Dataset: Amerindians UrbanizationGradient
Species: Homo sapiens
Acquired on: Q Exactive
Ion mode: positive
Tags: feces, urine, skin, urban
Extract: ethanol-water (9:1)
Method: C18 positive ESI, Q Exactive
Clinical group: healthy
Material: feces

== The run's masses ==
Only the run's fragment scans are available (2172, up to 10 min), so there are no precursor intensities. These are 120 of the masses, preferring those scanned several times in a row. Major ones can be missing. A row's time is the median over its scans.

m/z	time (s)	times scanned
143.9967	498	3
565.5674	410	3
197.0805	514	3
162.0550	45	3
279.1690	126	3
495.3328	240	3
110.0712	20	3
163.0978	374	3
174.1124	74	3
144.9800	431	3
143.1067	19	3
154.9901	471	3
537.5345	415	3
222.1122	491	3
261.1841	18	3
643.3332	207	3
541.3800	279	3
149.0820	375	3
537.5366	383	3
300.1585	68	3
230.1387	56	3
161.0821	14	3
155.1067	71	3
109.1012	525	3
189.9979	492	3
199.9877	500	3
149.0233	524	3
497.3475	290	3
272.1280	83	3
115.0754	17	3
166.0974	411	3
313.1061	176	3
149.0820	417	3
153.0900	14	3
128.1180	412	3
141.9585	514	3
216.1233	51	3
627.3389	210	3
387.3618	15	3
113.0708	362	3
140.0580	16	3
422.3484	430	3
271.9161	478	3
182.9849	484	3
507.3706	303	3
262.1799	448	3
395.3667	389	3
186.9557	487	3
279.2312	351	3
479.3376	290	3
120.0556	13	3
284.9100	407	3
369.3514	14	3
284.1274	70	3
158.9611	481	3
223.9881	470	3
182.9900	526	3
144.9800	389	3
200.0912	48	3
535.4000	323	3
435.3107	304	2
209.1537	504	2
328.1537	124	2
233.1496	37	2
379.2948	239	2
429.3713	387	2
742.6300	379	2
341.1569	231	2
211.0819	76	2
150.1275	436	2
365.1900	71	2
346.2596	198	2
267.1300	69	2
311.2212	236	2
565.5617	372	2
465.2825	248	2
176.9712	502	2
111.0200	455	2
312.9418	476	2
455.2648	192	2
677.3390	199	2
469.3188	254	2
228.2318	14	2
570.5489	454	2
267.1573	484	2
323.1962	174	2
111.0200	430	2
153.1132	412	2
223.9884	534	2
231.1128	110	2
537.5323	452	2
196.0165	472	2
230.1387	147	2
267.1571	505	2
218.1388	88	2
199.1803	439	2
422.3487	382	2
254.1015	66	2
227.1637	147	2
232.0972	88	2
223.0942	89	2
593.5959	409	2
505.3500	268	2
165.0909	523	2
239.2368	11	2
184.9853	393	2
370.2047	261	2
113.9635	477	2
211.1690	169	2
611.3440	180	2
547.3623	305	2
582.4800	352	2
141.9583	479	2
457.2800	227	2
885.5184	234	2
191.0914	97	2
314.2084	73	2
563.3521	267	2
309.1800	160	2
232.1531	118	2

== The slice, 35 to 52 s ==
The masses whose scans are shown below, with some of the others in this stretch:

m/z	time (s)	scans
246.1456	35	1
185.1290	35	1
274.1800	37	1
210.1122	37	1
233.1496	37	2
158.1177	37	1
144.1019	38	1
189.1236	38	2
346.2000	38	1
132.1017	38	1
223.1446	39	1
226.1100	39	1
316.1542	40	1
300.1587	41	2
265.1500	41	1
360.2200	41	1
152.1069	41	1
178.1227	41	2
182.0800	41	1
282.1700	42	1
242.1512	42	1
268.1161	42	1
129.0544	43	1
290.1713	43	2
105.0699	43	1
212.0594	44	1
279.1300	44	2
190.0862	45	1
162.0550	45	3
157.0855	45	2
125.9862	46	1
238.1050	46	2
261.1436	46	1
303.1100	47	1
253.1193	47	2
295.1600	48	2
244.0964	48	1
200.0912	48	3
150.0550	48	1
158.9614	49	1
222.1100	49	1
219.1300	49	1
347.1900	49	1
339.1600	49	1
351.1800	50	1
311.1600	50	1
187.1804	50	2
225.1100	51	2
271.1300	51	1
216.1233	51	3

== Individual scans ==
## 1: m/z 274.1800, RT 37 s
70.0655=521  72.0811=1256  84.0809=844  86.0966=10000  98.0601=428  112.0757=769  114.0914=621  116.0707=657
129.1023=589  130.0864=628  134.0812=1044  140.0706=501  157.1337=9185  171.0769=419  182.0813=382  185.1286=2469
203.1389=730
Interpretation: Small ions: 140.0706 C7H10NO2+, 130.0864 C6H12NO2+, 116.0707 C5H10NO2+, 114.0914 C6H12NO+, 112.0757 C6H10NO+, 86.0966 C5H12N+, 84.0809 C5H10N+, 72.0811 C4H10N+, 70.0655 C4H8N+. Commonly read as 86.0966 (leucine or isoleucine immonium), though other structures fit.

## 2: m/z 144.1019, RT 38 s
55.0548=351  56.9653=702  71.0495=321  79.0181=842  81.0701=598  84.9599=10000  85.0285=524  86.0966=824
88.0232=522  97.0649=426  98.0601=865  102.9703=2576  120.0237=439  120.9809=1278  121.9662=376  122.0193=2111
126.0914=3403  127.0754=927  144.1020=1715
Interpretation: Composition C7H14NO2+; not identified further. Some main peaks are unassigned, so the spectrum may be mixed.

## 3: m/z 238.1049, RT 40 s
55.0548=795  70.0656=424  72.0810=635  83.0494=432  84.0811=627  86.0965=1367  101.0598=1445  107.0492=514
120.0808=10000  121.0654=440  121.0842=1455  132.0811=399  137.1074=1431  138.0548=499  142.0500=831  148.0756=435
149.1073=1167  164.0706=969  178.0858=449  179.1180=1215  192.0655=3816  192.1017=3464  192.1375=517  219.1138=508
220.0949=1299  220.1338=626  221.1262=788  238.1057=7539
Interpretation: Tentative composition C10H17NNaO4+. This ion alone may not settle the call.
Peak formulas, by exact mass:
- 55.0548: C4H7+
- 70.0656: C4H8N+
- 72.0810: C4H10N+
- 83.0494: C5H7O+
- 84.0811: C5H10N+
- 86.0965: C5H12N+
- 101.0598: C5H9O2+
- 107.0492: C7H7O+
- 120.0808: C8H10N+
- 121.0654: C8H9O+
- 138.0548: C7H8NO2+
- 142.0500: C6H8NO3+ (loss of C4H9NaO)
- 148.0756: C9H10NO+
- 164.0706: C9H10NO2+
- 178.0858: C10H12NO2+
- 220.0949: C10H15NNaO3+ (loss of H2O)
- 238.1057: C10H17NNaO4+ (precursor)

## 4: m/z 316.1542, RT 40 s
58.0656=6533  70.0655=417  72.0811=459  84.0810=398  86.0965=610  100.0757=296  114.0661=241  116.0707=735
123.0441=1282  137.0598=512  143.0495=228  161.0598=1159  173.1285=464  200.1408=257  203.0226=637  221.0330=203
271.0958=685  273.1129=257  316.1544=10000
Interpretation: [M]+ of C18H22NO4, probably C[N+]1(C)CCc2cc(O)c(O)cc2C1Cc1ccc(O)c(O)c1.
Peak formulas, by exact mass:
- 58.0656: C3H8N+ dimethyliminium
- 70.0655: C4H8N+
- 72.0811: C4H10N+
- 84.0810: C5H10N+
- 86.0965: C5H12N+
- 100.0757: C5H10NO+
- 116.0707: C5H10NO2+
- 123.0441: C7H7O2+ from *Cc1ccc(O)c(O)c1
- 137.0598: C8H9O2+
- 161.0598: C10H9O2+
- 271.0958: C16H15O4+ (loss of C2H7N)
- 316.1544: C18H22NO4+ (precursor)
Possible structures (probability):
- C[N+]1(C)CCc2cc(O)c(O)cc2C1Cc1ccc(O)c(O)c1 as [M]+ (72%)
- CCN1CCc2cc(O)c(O)cc2C1Cc1ccc(O)c(O)c1 as [M+H]+ (5%)
- other (23%)

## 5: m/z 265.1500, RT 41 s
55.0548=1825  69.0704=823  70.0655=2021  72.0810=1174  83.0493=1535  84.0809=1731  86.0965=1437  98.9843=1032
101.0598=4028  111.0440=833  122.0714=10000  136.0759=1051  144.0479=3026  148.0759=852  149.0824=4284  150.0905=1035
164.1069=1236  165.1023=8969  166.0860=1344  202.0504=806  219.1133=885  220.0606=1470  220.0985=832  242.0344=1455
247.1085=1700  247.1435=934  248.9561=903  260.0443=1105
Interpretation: Small ions: 149.0824 C7H9N4+, 122.0714 C6H8N3+, 86.0965 C5H12N+, 84.0809 C5H10N+, 72.0810 C4H10N+, 70.0655 C4H8N+, 55.0548 C4H7+. Commonly read as 84.0809 (lysine or pipecolate immonium), 70.0655 (proline immonium), though other structures fit.

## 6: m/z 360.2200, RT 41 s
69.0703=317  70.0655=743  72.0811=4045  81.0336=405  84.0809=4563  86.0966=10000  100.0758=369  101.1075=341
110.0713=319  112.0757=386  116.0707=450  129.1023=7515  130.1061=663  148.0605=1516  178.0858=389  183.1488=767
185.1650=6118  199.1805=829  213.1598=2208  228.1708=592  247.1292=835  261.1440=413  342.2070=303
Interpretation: Small ions: 129.1023 C6H13N2O+, 86.0966 C5H12N+, 84.0809 C5H10N+, 72.0811 C4H10N+, 70.0655 C4H8N+. Commonly read as 86.0966 (leucine or isoleucine immonium), 84.0809 (lysine or pipecolate immonium), though other structures fit.

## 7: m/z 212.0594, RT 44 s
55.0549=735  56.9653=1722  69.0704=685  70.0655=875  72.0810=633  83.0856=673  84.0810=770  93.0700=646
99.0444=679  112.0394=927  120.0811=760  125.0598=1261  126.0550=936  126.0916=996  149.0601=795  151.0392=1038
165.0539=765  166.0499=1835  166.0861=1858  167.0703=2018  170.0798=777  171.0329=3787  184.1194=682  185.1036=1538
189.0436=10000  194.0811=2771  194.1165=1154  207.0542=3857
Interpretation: Small ions: 120.0811 C8H10N+, 93.0700 C7H9+, 84.0810 C5H10N+, 83.0856 C6H11+, 72.0810 C4H10N+, 70.0655 C4H8N+, 69.0704 C5H9+, 55.0549 C4H7+.

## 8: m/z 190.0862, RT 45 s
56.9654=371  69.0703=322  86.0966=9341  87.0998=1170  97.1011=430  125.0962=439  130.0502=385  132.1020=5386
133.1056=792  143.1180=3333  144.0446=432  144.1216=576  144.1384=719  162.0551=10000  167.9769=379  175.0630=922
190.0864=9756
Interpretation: Likely formula C11H11NO2 ([M+H]+, ion C11H12NO2+).

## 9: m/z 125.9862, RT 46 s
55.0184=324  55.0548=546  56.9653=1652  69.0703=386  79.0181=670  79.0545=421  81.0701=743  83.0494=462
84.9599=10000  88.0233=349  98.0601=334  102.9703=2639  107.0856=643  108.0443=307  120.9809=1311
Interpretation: Reads as calcium adduct ion (CaC3H4NO2+).

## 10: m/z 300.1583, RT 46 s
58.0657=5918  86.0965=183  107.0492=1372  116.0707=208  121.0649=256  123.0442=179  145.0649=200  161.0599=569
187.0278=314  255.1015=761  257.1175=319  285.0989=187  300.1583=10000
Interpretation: [M]+ of C18H22NO3, probably C[N+]1(C)CCc2cc(O)c(O)cc2C1Cc1ccc(O)cc1. Class: Isoquinolines and derivatives.
Peak formulas, by exact mass:
- 58.0657: C3H8N+ dimethyliminium
- 107.0492: C7H7O+ hydroxybenzyl
- 121.0649: C8H9O+
- 161.0599: C10H9O2+
- 255.1015: C16H15O3+ (loss of C2H7N)
- 257.1175: C16H17O3+ (loss of C2H5N)
- 300.1583: C18H22NO3+ (precursor)
Possible structures for C18H22NO3 [M]+ (probability):
- C[N+]1(C)CCc2cc(O)c(O)cc2C1Cc1ccc(O)cc1 (74%)
- other (26%)

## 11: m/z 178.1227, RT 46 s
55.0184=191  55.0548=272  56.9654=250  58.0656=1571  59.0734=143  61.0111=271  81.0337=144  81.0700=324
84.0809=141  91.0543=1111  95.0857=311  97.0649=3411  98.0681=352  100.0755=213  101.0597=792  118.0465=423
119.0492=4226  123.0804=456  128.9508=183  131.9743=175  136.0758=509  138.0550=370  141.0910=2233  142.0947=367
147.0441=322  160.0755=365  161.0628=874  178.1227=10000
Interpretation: Tentatively trimethyl(phenacyl)azanium, C[N+](C)(C)CC(=O)c1ccccc1 (C11H16NO, [M]+).
Peak formulas, by exact mass:
- 55.0184: C3H3O+
- 55.0548: C4H7+
- 58.0656: C3H8N+
- 81.0700: C6H9+ (loss of C5H7NO)
- 91.0543: C7H7+ (loss of C4H9NO)
- 95.0857: C7H11+ (loss of C4H5NO)
- 97.0649: C6H9O+ (loss of C5H7N)
- 100.0755: C5H10NO+ (loss of C6H6)
- 119.0492: C8H7O+ (loss of C3H9N)
- 123.0804: C8H11O+ (loss of C3H5N)
- 136.0758: C8H10NO+ (loss of C3H6)
- 178.1227: C11H16NO+ (precursor)
Possible structures for C11H16NO [M]+ (probability):
- trimethyl(phenacyl)azanium, C[N+](C)(C)CC(=O)c1ccccc1 (67%)
- other (33%)

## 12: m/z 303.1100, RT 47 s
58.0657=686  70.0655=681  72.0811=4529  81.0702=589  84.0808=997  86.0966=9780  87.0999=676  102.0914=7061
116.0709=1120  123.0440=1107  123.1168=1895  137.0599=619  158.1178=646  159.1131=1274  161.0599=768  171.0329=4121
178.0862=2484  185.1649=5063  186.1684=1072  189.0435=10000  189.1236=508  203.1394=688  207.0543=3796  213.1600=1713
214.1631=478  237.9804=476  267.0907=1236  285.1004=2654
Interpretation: Losses from the precursor: H2O to 285.1004. Small ions: 159.1131 C7H15N2O2+, 158.1178 C8H16NO2+, 123.1168 C9H15+, 123.0440 C7H7O2+, 116.0709 C5H10NO2+, 102.0914 C5H12NO+, 86.0966 C5H12N+, 84.0808 C5H10N+, 81.0702 C6H9+, 72.0811 C4H10N+, 70.0655 C4H8N+, 58.0657 C3H8N+. Commonly read as 86.0966 (leucine or isoleucine immonium), though other structures fit.

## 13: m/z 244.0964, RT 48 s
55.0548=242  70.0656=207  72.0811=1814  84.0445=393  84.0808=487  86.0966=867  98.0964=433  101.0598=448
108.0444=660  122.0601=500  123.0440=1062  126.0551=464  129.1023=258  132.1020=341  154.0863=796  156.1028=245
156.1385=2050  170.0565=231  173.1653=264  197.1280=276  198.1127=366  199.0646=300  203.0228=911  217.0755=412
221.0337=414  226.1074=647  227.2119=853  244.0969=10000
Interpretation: Tentative composition C14H14NO3+. The call may need more than this one scan.

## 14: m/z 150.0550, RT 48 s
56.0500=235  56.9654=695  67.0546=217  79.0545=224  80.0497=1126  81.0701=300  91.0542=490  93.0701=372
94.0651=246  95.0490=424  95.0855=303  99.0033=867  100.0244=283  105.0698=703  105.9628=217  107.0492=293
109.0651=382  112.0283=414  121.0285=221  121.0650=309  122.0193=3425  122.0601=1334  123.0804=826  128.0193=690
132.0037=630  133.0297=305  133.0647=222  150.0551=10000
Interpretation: Likely formula C8H7NO2 ([M+H]+, ion C8H8NO2+).

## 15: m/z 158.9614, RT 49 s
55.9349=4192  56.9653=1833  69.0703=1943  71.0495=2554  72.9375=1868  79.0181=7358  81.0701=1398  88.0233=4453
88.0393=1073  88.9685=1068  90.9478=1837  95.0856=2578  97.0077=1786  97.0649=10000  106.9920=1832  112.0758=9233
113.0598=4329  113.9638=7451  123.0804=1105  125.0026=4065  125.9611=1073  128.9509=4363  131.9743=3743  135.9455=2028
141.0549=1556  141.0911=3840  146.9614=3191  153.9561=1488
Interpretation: Reads as salt cluster ion. A better scan would help confirm this.

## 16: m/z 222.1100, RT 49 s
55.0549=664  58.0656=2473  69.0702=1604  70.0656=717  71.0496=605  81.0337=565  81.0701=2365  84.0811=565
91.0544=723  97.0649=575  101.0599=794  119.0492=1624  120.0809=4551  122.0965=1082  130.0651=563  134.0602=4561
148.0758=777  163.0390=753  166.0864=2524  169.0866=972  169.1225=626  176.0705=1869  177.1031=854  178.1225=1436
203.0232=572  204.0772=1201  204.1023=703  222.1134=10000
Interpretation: Small ions: 169.1225 C10H17O2+, 169.0866 C9H13O3+, 122.0965 C8H12N+, 101.0599 C5H9O2+, 97.0649 C6H9O+, 84.0811 C5H10N+, 81.0701 C6H9+, 81.0337 C5H5O+, 71.0496 C4H7O+, 70.0656 C4H8N+, 69.0702 C5H9+, 58.0656 C3H8N+, 55.0549 C4H7+. Commonly read as 70.0656 (proline immonium), though other structures fit. Tentative formulas, best first: C10H17NNaO3+ 0.14.

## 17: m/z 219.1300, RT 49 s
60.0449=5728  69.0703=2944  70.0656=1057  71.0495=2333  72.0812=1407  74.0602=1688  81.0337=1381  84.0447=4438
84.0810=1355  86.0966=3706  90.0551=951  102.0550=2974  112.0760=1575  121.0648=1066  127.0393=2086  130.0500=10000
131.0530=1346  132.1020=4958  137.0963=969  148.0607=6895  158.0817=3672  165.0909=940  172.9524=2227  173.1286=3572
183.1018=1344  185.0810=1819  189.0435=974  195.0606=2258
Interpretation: Unknown.

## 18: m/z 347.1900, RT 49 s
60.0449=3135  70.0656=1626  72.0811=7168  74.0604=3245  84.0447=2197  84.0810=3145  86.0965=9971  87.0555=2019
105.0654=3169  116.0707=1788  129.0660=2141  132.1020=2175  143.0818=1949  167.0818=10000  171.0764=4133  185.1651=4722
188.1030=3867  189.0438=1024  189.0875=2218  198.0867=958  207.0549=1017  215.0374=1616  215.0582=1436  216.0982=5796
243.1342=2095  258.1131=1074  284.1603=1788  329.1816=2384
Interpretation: Tentatively Ser-Gln-Ile, CCC(C)C(NC(=O)C(CCC(N)=O)NC(=O)C(N)CO)C(=O)O or a related isomer (C14H26N4O6, [M+H]+).
Peak formulas, by exact mass:
- 60.0449: C2H6NO+
- 70.0656: C4H8N+
- 72.0811: C4H10N+
- 74.0604: C3H8NO+
- 84.0447: C4H6NO+
- 84.0810: C5H10N+
- 86.0965: C5H12N+
- 87.0555: C3H7N2O+
- 105.0654: C3H9N2O2+
- 116.0707: C5H10NO2+
- 129.0660: C5H9N2O2+
- 132.1020: C6H14NO2+
- 143.0818: C6H11N2O2+
- 167.0818: C8H11N2O2+
- 171.0764: C7H11N2O3+
- 185.1651: C10H21N2O+
- 188.1030: C7H14N3O3+
- 189.0875: C7H13N2O4+
- 198.0867: C8H12N3O3+
- 216.0982: C8H14N3O4+
- 243.1342: C11H19N2O4+
- 284.1603: C13H22N3O4+ (loss of CH5NO2)
- 329.1816: C14H25N4O5+ (loss of H2O)
Possible structures for C14H26N4O6 [M+H]+ (probability):
- Ser-Gln-Ile, CCC(C)C(NC(=O)C(CCC(N)=O)NC(=O)C(N)CO)C(=O)O (12%)
- Gln-Ser-Ile, CCC(C)C(NC(=O)C(CO)NC(=O)C(N)CCC(N)=O)C(=O)O (5%)
- Ser-Gln-Leu, CC(C)CC(NC(=O)C(CCC(N)=O)NC(=O)C(N)CO)C(=O)O (4%)
- Gln-Ser-Leu, CC(C)CC(NC(=O)C(CO)NC(=O)C(N)CCC(N)=O)C(=O)O (3%)
- other (76%)

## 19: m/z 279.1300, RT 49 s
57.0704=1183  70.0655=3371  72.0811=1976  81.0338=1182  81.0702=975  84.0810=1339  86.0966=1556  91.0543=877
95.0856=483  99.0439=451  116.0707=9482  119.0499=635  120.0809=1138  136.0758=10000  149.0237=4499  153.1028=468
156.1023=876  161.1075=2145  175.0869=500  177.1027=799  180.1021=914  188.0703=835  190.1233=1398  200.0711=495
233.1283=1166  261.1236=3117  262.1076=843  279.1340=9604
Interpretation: Small ions: 156.1023 C8H14NO2+, 136.0758 C8H10NO+, 120.0809 C8H10N+, 116.0707 C5H10NO2+, 91.0543 C7H7+, 86.0966 C5H12N+, 84.0810 C5H10N+, 81.0702 C6H9+, 81.0338 C5H5O+, 72.0811 C4H10N+, 70.0655 C4H8N+, 57.0704 C4H9+. Commonly read as 136.0758 (tyrosine immonium), 86.0966 (leucine or isoleucine immonium), 70.0655 (proline immonium), though other structures fit.

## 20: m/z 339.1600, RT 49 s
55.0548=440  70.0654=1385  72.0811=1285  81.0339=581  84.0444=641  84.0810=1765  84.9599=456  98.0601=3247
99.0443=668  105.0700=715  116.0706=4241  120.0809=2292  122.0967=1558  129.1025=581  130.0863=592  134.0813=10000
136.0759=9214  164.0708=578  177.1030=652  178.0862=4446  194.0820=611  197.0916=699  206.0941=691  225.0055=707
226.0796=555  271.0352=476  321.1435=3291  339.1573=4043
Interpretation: Small ions: 136.0759 C8H10NO+, 134.0813 C5H12NO3+, 130.0863 C6H12NO2+, 129.1025 C6H13N2O+, 122.0967 C8H12N+, 120.0809 C8H10N+, 116.0706 C5H10NO2+, 105.0700 C8H9+, 99.0443 C5H7O2+, 98.0601 C5H8NO+, 84.0810 C5H10N+, 84.0444 C4H6NO+, 81.0339 C5H5O+, 72.0811 C4H10N+, 70.0654 C4H8N+. Commonly read as 136.0759 (tyrosine immonium), 120.0809 (phenylalanine immonium), 84.0810 (lysine or pipecolate immonium), though other structures fit.

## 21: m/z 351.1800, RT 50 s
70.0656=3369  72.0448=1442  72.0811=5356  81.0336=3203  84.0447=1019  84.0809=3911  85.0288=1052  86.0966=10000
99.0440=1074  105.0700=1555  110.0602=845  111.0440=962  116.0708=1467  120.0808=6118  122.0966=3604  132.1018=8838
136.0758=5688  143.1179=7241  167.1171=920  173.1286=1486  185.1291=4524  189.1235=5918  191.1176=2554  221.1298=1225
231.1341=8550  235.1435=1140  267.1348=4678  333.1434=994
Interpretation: Small ions: 173.1286 C8H17N2O2+, 143.1179 C7H15N2O+, 136.0758 C8H10NO+, 122.0966 C8H12N+, 120.0808 C8H10N+, 116.0708 C5H10NO2+, 111.0440 C6H7O2+, 110.0602 C6H8NO+, 105.0700 C8H9+, 99.0440 C5H7O2+, 86.0966 C5H12N+, 85.0288 C4H5O2+, 84.0809 C5H10N+, 84.0447 C4H6NO+, 81.0336 C5H5O+, 72.0811 C4H10N+, 72.0448 C3H6NO+, 70.0656 C4H8N+. Commonly read as 136.0758 (tyrosine immonium), 120.0808 (phenylalanine immonium), 86.0966 (leucine or isoleucine immonium), though other structures fit.

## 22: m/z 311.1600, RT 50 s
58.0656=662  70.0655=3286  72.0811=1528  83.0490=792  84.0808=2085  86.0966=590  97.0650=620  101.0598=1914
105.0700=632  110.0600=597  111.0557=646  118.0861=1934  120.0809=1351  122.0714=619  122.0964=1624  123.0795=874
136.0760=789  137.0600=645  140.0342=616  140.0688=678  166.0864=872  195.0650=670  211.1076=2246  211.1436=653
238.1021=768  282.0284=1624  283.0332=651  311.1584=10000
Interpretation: Tentative composition C15H23N2O5+.
Peak formulas, by exact mass:
- 58.0656: C3H8N+
- 70.0655: C4H8N+
- 72.0811: C4H10N+
- 83.0490: C5H7O+
- 84.0808: C5H10N+
- 86.0966: C5H12N+
- 97.0650: C6H9O+
- 101.0598: C5H9O2+
- 105.0700: C8H9+
- 110.0600: C6H8NO+
- 111.0557: C5H7N2O+
- 118.0861: C5H12NO2+
- 120.0809: C8H10N+
- 122.0964: C8H12N+
- 123.0795: C8H11O+
- 136.0760: C8H10NO+
- 137.0600: C8H9O2+
- 140.0342: C6H6NO3+
- 166.0864: C9H12NO2+
- 195.0650: C10H11O4+
- 211.1076: C10H15N2O3+
- 211.1436: C11H19N2O2+
- 311.1584: C15H23N2O5+ (precursor)

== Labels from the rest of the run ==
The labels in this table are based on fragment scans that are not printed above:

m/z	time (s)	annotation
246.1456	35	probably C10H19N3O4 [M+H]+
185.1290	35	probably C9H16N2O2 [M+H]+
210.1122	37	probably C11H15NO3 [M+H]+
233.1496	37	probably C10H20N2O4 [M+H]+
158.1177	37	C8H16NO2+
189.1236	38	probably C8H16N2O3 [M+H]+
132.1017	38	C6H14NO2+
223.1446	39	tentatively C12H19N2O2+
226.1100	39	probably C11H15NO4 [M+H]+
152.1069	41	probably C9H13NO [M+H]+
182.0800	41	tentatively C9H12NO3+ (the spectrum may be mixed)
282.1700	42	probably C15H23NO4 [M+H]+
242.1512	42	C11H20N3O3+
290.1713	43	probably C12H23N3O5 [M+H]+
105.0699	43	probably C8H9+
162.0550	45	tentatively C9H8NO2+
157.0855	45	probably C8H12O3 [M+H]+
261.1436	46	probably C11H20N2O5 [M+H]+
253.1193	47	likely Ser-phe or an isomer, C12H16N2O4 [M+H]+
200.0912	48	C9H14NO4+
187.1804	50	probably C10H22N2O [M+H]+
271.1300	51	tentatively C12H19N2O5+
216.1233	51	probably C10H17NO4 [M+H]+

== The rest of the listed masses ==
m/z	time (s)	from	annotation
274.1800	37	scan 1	not assigned
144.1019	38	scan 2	probably C7H14NO2+ (the spectrum may be mixed)
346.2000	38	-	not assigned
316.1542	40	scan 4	likely C[N+]1(C)CCc2cc(O)c(O)cc2C1Cc1ccc(O)c(O)c1, C18H22NO4 [M]+
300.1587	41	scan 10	likely C[N+]1(C)CCc2cc(O)c(O)cc2C1Cc1ccc(O)cc1, C18H22NO3 [M]+
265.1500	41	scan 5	not assigned
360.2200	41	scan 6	not assigned
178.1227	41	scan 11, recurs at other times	tentatively trimethyl(phenacyl)azanium, C11H16NO [M]+ (perhaps background, or a peak's tail)
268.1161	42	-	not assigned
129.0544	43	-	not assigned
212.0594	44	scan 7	not assigned
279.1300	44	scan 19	not assigned
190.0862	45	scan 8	probably C11H11NO2 [M+H]+
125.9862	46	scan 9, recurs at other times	probably a calcium adduct ion (perhaps background, or a peak's tail)
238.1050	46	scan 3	tentatively C10H17NNaO4+
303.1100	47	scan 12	not assigned
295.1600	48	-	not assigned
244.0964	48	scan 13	tentatively C14H14NO3+
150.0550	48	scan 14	probably C8H7NO2 [M+H]+
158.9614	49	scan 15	probably a salt cluster ion
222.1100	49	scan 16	not assigned
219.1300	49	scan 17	not assigned
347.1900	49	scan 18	tentatively Ser-Gln-Ile or an isomer, C14H26N4O6 [M+H]+
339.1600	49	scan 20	not assigned
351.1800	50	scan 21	not assigned
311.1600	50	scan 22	tentatively C15H23N2O5+
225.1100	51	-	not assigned